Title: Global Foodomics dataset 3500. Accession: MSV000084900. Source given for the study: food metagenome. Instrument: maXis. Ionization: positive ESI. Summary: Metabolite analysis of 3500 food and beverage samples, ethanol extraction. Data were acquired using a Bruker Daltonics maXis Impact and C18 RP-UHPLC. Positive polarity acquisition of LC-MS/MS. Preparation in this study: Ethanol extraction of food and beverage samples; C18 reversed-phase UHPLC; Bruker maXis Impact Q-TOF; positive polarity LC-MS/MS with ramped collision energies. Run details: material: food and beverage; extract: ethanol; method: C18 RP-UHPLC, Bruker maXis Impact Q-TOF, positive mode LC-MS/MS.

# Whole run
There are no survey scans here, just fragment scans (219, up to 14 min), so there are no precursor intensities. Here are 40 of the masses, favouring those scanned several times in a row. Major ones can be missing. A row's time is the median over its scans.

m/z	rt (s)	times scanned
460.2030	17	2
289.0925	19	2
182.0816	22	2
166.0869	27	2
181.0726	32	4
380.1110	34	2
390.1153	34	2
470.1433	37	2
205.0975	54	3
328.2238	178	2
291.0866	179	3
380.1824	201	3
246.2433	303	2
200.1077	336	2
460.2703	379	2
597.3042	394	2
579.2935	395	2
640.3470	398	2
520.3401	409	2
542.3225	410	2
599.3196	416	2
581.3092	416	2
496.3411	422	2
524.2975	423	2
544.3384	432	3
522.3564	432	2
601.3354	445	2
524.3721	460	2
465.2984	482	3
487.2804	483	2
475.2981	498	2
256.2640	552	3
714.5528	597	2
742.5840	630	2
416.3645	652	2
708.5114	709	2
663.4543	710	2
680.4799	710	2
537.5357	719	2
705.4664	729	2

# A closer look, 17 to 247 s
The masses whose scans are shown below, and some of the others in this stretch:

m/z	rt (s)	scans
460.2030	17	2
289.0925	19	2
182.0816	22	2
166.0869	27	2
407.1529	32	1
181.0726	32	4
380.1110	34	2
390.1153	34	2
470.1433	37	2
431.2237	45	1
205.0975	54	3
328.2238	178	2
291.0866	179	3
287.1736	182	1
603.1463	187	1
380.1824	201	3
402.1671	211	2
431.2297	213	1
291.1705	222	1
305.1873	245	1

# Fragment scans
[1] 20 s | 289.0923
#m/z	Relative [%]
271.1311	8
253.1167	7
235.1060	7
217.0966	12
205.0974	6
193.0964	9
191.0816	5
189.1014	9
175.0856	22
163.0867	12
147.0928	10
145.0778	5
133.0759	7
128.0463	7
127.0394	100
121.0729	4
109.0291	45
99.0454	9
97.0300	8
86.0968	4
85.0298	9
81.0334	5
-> Ion formula C12H17O8+; adduct and structure open. Confidence 1.00.
Fragment ions:
  81.0334 C5H5O+
  99.0454 C5H7O2+
  109.0291 C6H5O2+
  127.0394 C6H7O3+

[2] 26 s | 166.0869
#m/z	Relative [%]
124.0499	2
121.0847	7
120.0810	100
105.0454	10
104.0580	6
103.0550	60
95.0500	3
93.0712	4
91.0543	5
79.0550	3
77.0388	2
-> C9H11NO2, seen as [M+H]+. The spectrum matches Phenylalanine, NC(Cc1ccccc1)C(=O)O (MSI level 2).
Fragment ions:
  79.0550 C6H7+ from *c1ccccc1
  91.0543 C7H7+ benzyl/tropylium
  93.0712 C7H9+ from *Cc1ccccc1
  95.0500 C6H7O+ (loss of C3H5NO)
  103.0550 C8H7+ (loss of CH5NO2)
  120.0810 C8H10N+ phenylalanine immonium

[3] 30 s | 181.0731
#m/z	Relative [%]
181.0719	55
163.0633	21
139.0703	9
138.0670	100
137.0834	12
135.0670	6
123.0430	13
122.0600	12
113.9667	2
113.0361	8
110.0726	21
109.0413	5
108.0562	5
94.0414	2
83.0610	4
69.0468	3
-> Putatively Theobromine (C7H8N4O2, [M+H]+): Cn1cnc2c1c(=O)[nH]c(=O)n2C.
Fragment ions:
  83.0610 C4H7N2+ (loss of C3H2N2O2)
  108.0562 C5H6N3+ (loss of C2H3NO2)
  110.0726 C5H8N3+ (loss of C2HNO2)
  113.0361 C4H5N2O2+ (loss of C3H4N2)
  123.0430 C5H5N3O+•
  135.0670 C6H7N4+ (loss of CH2O2)
  137.0834 C6H9N4+ (loss of CO2)
  138.0670 C6H8N3O+ (loss of HNCO)
  181.0719 C7H9N4O2+ precursor

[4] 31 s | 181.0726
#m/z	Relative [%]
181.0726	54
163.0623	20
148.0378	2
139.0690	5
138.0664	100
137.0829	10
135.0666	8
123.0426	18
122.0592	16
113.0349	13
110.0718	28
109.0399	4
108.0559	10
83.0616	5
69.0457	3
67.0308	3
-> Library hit: Theobromine; C7H8N4O2; [M+H]+; Cn1cnc2c1c(=O)[nH]c(=O)n2C.
Fragment ions:
  69.0457 C3H5N2+
  83.0616 C4H7N2+ (loss of C3H2N2O2)
  108.0559 C5H6N3+ (loss of C2H3NO2)
  109.0399 C5H5N2O+ (loss of C2H4N2O)
  110.0718 C5H8N3+ (loss of C2HNO2)
  113.0349 C4H5N2O2+ (loss of C3H4N2)
  122.0592 C5H6N4+•
  123.0426 C5H5N3O+•
  135.0666 C6H7N4+ (loss of CH2O2)
  137.0829 C6H9N4+ (loss of CO2)
  138.0664 C6H8N3O+ (loss of HNCO)
  163.0623 C7H7N4O+ (loss of H2O)
  181.0726 C7H9N4O2+ precursor

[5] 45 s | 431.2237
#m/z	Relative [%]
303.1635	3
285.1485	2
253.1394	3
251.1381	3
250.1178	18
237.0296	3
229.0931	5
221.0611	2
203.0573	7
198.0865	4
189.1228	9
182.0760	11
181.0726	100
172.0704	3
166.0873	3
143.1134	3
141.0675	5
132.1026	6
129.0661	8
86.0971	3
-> Low-mass fragments fit 132.1026 C6H14NO2+, 129.0661 C5H9N2O2+. No confident formula. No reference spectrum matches.

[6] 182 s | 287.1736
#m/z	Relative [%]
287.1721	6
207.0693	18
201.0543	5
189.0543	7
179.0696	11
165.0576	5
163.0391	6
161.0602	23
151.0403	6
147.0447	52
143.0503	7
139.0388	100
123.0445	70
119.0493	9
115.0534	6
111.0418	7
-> Low-mass fragments fit 123.0445 C7H7O2+, 119.0493 C8H7O+. No confident formula. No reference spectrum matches.

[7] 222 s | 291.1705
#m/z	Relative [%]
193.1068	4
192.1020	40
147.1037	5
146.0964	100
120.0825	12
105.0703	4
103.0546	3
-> Likely formula C16H22N2O3 ([M+H]+, ion C16H23N2O3+). Confidence 0.81.
Fragment ions:
  146.0964 C10H12N+
  192.1020 C11H14NO2+ (loss of C5H9NO)
Ranked candidates for C16H22N2O3 [M+H]+:
  CC(NC(Cc1ccccc1)C(=O)O)C(=O)N1CCCC1 (in silico) 0.18
  something else 0.82

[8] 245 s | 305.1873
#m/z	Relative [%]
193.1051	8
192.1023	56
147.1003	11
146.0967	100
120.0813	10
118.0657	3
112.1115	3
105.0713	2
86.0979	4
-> Likely formula C17H24N2O3 ([M+H]+, ion C17H25N2O3+). Confidence 0.75.
Fragment ions:
  120.0813 C8H10N+
  146.0967 C10H12N+
  192.1023 C11H14NO2+

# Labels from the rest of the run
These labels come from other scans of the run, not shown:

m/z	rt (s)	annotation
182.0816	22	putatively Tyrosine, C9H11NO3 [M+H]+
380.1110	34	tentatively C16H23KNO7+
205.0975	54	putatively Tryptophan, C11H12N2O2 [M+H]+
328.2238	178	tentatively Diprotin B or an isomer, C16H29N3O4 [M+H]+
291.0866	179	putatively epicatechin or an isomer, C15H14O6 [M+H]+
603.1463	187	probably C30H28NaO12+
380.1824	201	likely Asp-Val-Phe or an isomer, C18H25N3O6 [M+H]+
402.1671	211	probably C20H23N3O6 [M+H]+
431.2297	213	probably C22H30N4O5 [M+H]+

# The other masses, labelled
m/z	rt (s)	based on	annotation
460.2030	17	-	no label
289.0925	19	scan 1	C12H17O8+
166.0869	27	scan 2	putatively Phenylalanine, C9H11NO2 [M+H]+
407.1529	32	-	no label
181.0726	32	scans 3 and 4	putatively Theobromine, C7H8N4O2 [M+H]+
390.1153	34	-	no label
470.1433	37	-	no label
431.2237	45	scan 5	no label
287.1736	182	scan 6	no label
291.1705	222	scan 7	probably C16H22N2O3 [M+H]+
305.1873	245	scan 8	probably C17H24N2O3 [M+H]+